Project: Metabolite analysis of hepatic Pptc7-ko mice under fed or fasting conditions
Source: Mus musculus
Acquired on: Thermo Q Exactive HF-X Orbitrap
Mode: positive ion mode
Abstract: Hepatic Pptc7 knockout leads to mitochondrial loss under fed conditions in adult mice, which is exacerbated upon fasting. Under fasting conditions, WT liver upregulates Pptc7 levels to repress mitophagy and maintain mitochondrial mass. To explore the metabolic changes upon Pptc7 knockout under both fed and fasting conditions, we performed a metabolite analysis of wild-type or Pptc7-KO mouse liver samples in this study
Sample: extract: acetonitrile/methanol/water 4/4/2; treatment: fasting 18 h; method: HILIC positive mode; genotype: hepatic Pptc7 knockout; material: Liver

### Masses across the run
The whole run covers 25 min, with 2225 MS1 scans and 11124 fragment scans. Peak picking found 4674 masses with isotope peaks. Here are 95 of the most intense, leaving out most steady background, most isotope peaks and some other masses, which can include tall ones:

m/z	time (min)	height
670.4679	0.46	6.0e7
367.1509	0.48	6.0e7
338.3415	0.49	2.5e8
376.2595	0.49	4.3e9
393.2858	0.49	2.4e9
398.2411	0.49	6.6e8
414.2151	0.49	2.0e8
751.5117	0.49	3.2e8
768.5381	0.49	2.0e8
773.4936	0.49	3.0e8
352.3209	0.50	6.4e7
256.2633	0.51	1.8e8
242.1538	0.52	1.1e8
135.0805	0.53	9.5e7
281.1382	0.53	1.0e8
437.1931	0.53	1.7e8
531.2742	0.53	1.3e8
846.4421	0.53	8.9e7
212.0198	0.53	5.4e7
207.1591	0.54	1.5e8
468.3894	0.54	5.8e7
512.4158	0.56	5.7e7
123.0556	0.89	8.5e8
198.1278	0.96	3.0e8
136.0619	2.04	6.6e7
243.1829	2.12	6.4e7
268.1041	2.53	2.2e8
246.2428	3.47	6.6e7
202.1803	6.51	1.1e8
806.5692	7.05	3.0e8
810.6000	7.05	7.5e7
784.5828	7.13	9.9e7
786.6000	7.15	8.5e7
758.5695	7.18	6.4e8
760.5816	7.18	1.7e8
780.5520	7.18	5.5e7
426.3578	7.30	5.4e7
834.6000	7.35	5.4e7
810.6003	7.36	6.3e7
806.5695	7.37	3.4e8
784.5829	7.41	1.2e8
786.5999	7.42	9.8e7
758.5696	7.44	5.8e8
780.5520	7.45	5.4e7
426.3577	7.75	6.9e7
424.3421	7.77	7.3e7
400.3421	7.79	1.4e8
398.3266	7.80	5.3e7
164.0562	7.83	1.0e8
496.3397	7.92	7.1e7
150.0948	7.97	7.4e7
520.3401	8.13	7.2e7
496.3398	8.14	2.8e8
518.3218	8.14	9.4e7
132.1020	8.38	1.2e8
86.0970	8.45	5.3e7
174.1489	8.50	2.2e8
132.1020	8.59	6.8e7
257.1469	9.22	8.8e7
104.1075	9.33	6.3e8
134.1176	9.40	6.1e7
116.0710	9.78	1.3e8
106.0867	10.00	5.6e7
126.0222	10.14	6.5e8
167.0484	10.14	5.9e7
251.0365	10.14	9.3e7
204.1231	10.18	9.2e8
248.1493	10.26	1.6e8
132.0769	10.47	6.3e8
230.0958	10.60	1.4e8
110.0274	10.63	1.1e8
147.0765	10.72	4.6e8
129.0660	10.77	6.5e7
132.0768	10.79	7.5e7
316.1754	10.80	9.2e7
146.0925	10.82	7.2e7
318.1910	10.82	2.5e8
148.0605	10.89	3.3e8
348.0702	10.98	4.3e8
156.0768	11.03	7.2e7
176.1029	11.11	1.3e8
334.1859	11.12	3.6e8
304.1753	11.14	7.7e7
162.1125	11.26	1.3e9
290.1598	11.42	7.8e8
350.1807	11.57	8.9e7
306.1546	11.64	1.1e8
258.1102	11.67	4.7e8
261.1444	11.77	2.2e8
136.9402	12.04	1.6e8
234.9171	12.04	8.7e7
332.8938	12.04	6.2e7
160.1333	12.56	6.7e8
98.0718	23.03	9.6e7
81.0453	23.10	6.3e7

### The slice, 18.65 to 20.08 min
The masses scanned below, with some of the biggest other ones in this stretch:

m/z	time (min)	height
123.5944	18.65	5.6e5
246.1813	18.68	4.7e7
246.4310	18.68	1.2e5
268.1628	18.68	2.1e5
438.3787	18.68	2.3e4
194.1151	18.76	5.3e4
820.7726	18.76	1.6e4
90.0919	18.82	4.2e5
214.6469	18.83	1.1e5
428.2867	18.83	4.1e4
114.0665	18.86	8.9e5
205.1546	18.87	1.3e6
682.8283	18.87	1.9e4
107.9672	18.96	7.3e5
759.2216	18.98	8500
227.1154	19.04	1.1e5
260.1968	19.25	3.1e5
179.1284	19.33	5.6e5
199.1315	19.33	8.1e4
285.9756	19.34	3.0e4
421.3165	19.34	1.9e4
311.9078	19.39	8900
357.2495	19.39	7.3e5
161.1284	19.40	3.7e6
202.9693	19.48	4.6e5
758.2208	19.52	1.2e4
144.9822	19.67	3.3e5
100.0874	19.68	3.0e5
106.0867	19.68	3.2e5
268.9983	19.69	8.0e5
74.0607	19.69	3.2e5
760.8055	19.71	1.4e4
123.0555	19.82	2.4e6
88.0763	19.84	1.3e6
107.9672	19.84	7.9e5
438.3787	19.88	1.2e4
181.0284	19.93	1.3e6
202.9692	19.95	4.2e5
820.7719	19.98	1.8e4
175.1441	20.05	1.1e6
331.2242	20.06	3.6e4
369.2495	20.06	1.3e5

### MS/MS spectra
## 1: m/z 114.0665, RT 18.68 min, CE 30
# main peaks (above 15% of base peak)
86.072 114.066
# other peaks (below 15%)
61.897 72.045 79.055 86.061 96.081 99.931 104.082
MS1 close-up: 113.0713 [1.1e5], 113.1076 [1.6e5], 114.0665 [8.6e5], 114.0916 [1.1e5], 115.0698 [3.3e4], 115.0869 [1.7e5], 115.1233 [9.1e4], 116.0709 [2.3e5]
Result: Tentatively Creatinine, CN1CC(=O)NC1=N or a related isomer (C4H7N3O, [M+H]+). Class: Carboxylic acids and derivatives.
Structure candidates, most likely first: Creatinine, CN1CC(=O)NC1=N as [M+H]+: 0.37; Creatine, CN(CC(=O)O)C(=N)N as [M+H-H2O]+: 0.07; not listed: 0.56
Assigned peaks: 72.045 C3H6NO+ (CH2N2 lost); 86.072 C3H8N3+ (CO lost); 114.066 C4H8N3O+ precursor

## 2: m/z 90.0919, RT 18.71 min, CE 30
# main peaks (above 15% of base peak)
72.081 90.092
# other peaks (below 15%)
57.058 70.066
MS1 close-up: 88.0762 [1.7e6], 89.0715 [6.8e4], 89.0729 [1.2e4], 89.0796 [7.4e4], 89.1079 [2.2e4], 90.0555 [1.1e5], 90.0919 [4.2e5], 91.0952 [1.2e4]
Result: Ion C4H12NO+, likely [M+H]+ of C4H11NO; structure open.
Structure candidates for C4H11NO [M+H]+, most likely first: Dimethylethanolamine, CN(C)CCO: 0.48; 2-(ethylamino)ethanol, CCNCCO: 0.04; not listed: 0.48
Assigned peaks: 72.081 C4H10N+ (H2O lost); 90.092 C4H12NO+ precursor

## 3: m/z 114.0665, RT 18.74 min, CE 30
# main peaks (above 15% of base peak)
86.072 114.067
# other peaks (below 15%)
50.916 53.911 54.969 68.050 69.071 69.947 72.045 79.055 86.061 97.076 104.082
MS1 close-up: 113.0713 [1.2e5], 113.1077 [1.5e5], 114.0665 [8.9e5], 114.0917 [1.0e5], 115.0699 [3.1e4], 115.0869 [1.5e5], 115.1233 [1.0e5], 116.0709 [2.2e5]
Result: Tentatively Creatinine, CN1CC(=O)NC1=N or a related isomer (C4H7N3O, [M+H]+). Class: Carboxylic acids and derivatives.
Structure candidates, most likely first: Creatinine, CN1CC(=O)NC1=N as [M+H]+: 0.37; Creatine, CN(CC(=O)O)C(=N)N as [M+H-H2O]+: 0.07; not listed: 0.56
Assigned peaks: 72.045 C3H6NO+ (CH2N2 lost); 86.072 C3H8N3+ (CO lost); 114.067 C4H8N3O+ precursor

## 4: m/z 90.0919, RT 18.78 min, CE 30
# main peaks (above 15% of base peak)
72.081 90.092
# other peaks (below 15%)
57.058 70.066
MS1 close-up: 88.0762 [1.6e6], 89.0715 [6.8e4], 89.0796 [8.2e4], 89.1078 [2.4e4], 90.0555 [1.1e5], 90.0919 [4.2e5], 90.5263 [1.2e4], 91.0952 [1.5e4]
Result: Neutral losses: H2O to 72.081. Small ions: 72.081 C4H10N+.

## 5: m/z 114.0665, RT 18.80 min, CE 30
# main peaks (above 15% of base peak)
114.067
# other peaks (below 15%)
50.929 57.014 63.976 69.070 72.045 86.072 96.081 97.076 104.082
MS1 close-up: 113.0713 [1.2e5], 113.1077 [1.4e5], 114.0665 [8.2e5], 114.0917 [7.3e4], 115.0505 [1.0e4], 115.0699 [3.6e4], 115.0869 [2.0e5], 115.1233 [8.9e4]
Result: Tentatively Creatinine, CN1CC(=O)NC1=N or a related isomer (C4H7N3O, [M+H]+). Class: Carboxylic acids and derivatives.
Structure candidates, most likely first: Creatinine, CN1CC(=O)NC1=N as [M+H]+: 0.37; Creatine, CN(CC(=O)O)C(=N)N as [M+H-H2O]+: 0.07; not listed: 0.56
Assigned peaks: 72.045 C3H6NO+ (CH2N2 lost); 86.072 C3H8N3+ (CO lost); 114.067 C4H8N3O+ precursor

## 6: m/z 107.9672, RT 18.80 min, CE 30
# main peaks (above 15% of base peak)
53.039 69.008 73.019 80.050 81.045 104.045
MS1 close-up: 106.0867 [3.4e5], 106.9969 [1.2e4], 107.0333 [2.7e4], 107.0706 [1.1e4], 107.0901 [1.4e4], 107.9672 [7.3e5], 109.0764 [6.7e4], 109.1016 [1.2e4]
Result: Unknown.

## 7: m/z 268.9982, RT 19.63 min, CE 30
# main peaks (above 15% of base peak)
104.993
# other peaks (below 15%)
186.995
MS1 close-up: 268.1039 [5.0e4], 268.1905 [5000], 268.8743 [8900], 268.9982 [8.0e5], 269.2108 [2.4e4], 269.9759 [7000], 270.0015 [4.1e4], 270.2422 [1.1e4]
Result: Probably not a sample metabolite as such: salt cluster ion, C6H9O6Na4+.

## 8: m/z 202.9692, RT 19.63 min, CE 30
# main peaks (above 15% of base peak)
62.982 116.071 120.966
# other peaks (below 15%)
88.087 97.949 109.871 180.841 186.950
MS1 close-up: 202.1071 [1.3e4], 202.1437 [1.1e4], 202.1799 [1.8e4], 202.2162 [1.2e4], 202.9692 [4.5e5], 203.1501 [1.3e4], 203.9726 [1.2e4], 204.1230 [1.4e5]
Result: Probably not a sample metabolite as such: salt cluster ion, C2H6O6PNa2+.

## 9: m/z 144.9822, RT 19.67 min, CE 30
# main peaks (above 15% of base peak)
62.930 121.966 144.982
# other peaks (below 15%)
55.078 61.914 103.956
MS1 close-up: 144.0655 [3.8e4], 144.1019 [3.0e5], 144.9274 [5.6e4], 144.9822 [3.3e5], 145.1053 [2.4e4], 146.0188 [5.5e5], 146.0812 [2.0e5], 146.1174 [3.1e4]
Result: Likely inorganic or metal-containing ion.

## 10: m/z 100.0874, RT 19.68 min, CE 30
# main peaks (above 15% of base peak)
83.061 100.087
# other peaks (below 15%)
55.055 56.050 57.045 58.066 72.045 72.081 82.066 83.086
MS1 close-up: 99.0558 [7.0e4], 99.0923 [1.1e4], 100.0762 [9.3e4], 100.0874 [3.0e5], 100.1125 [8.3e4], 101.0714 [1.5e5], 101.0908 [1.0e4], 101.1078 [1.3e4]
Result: Ion C4H10N3+, likely [M+H]+ of C4H9N3; structure open.
Assigned peaks: 56.050 C3H6N+ (CH4N2 lost); 57.045 C2H5N2+ (C2H5N lost); 83.061 C4H7N2+ (NH3 lost); 100.087 C4H10N3+ precursor

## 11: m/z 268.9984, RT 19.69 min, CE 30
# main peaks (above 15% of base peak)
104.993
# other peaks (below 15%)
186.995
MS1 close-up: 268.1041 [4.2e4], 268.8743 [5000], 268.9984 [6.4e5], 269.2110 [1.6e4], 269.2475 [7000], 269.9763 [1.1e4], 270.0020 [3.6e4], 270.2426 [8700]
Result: Probably not a sample metabolite as such: salt cluster ion, C6H9O6Na4+.

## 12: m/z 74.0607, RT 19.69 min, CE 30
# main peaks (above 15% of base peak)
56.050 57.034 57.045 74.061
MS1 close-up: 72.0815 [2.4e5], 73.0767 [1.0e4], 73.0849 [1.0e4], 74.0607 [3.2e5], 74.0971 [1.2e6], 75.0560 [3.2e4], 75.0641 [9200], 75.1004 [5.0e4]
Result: Best ion formula, uncertain: C3H8NO+. The spectrum may be mixed.
Structure candidates for C3H7NO [M+H]+, most likely first: 2-aminoprop-2-en-1-ol, C=C(N)CO: 0.09; N-Methylacetamide, CNC(C)=O: 0.08; Propanamide, CCC(N)=O: 0.07; Aminoacetone, CC(=O)CN: 0.06; 3-aminoprop-2-en-1-ol, NC=CCO: 0.06; not listed: 0.64
Assigned peaks: 56.050 C3H6N+ (H2O lost); 57.034 C3H5O+ (NH3 lost); 74.061 C3H8NO+ precursor

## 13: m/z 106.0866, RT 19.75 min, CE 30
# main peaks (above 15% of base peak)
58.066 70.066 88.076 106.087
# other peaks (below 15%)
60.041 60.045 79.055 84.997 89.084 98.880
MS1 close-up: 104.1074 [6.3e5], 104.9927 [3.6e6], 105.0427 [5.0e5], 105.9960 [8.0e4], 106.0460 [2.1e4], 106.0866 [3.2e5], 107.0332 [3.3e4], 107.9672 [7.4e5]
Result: [M+H]+ of C4H11NO2; best candidate, uncertain: Diethanolamine, OCCNCCO.
Structure candidates for C4H11NO2 [M+H]+, most likely first: Diethanolamine, OCCNCCO: 0.61; not listed: 0.39
Assigned peaks: 58.066 C3H8N+ (CH4O2 lost); 70.066 C4H8N+ (2 H2O lost); 88.076 C4H10NO+ (H2O lost); 106.087 C4H12NO2+ precursor

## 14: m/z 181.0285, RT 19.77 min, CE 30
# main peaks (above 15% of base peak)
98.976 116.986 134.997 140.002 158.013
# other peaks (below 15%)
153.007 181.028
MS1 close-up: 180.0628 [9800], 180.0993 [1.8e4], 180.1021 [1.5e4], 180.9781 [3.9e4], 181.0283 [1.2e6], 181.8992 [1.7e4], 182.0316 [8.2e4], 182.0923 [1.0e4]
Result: Probably not a sample metabolite as such: calcium adduct ion, CaC6H9N2O2+.

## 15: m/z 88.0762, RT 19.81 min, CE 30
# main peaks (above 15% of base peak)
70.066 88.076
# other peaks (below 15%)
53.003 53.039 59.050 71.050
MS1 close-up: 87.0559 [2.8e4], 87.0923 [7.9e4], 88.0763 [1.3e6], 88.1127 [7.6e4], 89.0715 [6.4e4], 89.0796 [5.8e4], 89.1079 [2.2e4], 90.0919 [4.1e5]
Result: Ion C4H10NO+, likely [M+H]+ of C4H9NO; structure open.
Structure candidates for C4H9NO [M+H]+, most likely first: 3-aminobut-3-en-2-ol, C=C(N)C(C)O: 0.12; 1-aminobut-3-en-1-ol, C=CCC(N)O: 0.04; 2-methylazetidin-2-ol, CC1(O)CCN1: 0.04; not listed: 0.80
Assigned peaks: 53.039 C4H5+ (H2O + NH3 lost); 59.050 C3H7O+ (CH3N lost); 70.066 C4H8N+ (H2O lost); 71.050 C4H7O+ (NH3 lost); 88.076 C4H10NO+ precursor

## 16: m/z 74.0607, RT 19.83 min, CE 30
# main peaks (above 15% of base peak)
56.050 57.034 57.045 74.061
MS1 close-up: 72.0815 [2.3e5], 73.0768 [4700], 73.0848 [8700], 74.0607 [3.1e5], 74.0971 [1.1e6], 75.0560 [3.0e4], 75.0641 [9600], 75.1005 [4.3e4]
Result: Best ion formula, uncertain: C3H8NO+. The spectrum may be mixed.
Structure candidates for C3H7NO [M+H]+, most likely first: 2-aminoprop-2-en-1-ol, C=C(N)CO: 0.09; N-Methylacetamide, CNC(C)=O: 0.08; Propanamide, CCC(N)=O: 0.07; Aminoacetone, CC(=O)CN: 0.06; 3-aminoprop-2-en-1-ol, NC=CCO: 0.06; not listed: 0.64
Assigned peaks: 56.050 C3H6N+ (H2O lost); 57.034 C3H5O+ (NH3 lost); 74.061 C3H8NO+ precursor

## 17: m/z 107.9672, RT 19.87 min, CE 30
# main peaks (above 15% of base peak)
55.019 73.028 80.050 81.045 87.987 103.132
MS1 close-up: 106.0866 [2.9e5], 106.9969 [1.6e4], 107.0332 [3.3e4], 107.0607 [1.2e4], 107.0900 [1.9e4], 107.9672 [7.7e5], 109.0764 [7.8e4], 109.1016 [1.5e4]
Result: Unknown.

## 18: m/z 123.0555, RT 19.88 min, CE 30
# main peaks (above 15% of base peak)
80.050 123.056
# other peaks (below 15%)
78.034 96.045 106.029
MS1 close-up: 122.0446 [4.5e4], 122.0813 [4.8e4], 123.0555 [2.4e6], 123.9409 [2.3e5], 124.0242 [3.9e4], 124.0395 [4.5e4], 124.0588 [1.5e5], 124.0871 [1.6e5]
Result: [M+H]+ of C6H6N2O; best candidate, uncertain: Nicotinamide, NC(=O)c1cccnc1. Class: Pyridines and derivatives.
Structure candidates for C6H6N2O [M+H]+, most likely first: Nicotinamide, NC(=O)c1cccnc1: 0.65; not listed: 0.35
Assigned peaks: 78.034 C5H4N+ (CH3NO lost); 80.050 C5H6N+ (HNCO lost); 96.045 C5H6NO+ (HCN lost); 106.029 C6H4NO+ (NH3 lost); 123.056 C6H7N2O+ precursor

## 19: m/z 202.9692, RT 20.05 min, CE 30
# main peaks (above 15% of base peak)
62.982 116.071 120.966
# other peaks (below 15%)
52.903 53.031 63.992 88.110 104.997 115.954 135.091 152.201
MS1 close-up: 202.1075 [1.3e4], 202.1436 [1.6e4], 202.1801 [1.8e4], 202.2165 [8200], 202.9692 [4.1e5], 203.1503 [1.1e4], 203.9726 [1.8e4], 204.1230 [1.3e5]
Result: Likely inorganic or metal-containing ion.

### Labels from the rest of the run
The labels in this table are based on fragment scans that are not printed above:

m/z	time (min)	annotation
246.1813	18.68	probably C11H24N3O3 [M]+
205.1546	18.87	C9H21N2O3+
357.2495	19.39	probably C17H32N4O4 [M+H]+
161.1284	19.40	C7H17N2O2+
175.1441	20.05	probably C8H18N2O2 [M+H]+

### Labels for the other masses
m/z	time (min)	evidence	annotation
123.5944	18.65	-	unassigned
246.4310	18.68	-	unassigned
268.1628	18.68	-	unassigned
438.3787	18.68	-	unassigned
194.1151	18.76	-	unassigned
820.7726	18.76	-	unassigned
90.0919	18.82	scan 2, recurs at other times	probably C4H11NO [M+H]+ (perhaps background, or a peak's tail)
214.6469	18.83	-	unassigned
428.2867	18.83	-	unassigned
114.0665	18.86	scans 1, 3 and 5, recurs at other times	tentatively Creatinine or an isomer, C4H7N3O [M+H]+ (perhaps background, or a peak's tail)
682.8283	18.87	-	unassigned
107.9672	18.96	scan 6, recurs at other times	unassigned (perhaps background, or a peak's tail)
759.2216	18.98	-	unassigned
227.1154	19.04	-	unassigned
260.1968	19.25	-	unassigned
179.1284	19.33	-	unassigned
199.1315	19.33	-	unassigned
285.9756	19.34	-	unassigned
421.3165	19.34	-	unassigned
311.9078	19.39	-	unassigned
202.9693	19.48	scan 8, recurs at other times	probably a salt cluster ion (perhaps background, or a peak's tail)
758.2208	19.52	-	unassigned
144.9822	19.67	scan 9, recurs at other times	probably an inorganic or metal-containing ion (perhaps background, or a peak's tail)
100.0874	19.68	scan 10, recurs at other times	probably C4H9N3 [M+H]+ (perhaps background, or a peak's tail)
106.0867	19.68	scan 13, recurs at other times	tentatively Diethanolamine, C4H11NO2 [M+H]+, usually a lab contaminant (perhaps background, or a peak's tail)
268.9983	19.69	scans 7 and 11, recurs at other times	probably a salt cluster ion (perhaps background, or a peak's tail)
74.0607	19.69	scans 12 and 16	tentatively C3H8NO+ (the spectrum may be mixed)
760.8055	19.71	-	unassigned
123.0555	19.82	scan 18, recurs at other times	tentatively Nicotinamide, C6H6N2O [M+H]+ (perhaps background, or a peak's tail)
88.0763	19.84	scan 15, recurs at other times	probably C4H9NO [M+H]+ (perhaps background, or a peak's tail)
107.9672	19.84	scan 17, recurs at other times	unassigned (perhaps background, or a peak's tail)
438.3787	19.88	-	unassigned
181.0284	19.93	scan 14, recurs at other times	probably a calcium adduct ion (perhaps background, or a peak's tail)
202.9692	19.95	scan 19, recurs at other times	probably an inorganic or metal-containing ion (perhaps background, or a peak's tail)
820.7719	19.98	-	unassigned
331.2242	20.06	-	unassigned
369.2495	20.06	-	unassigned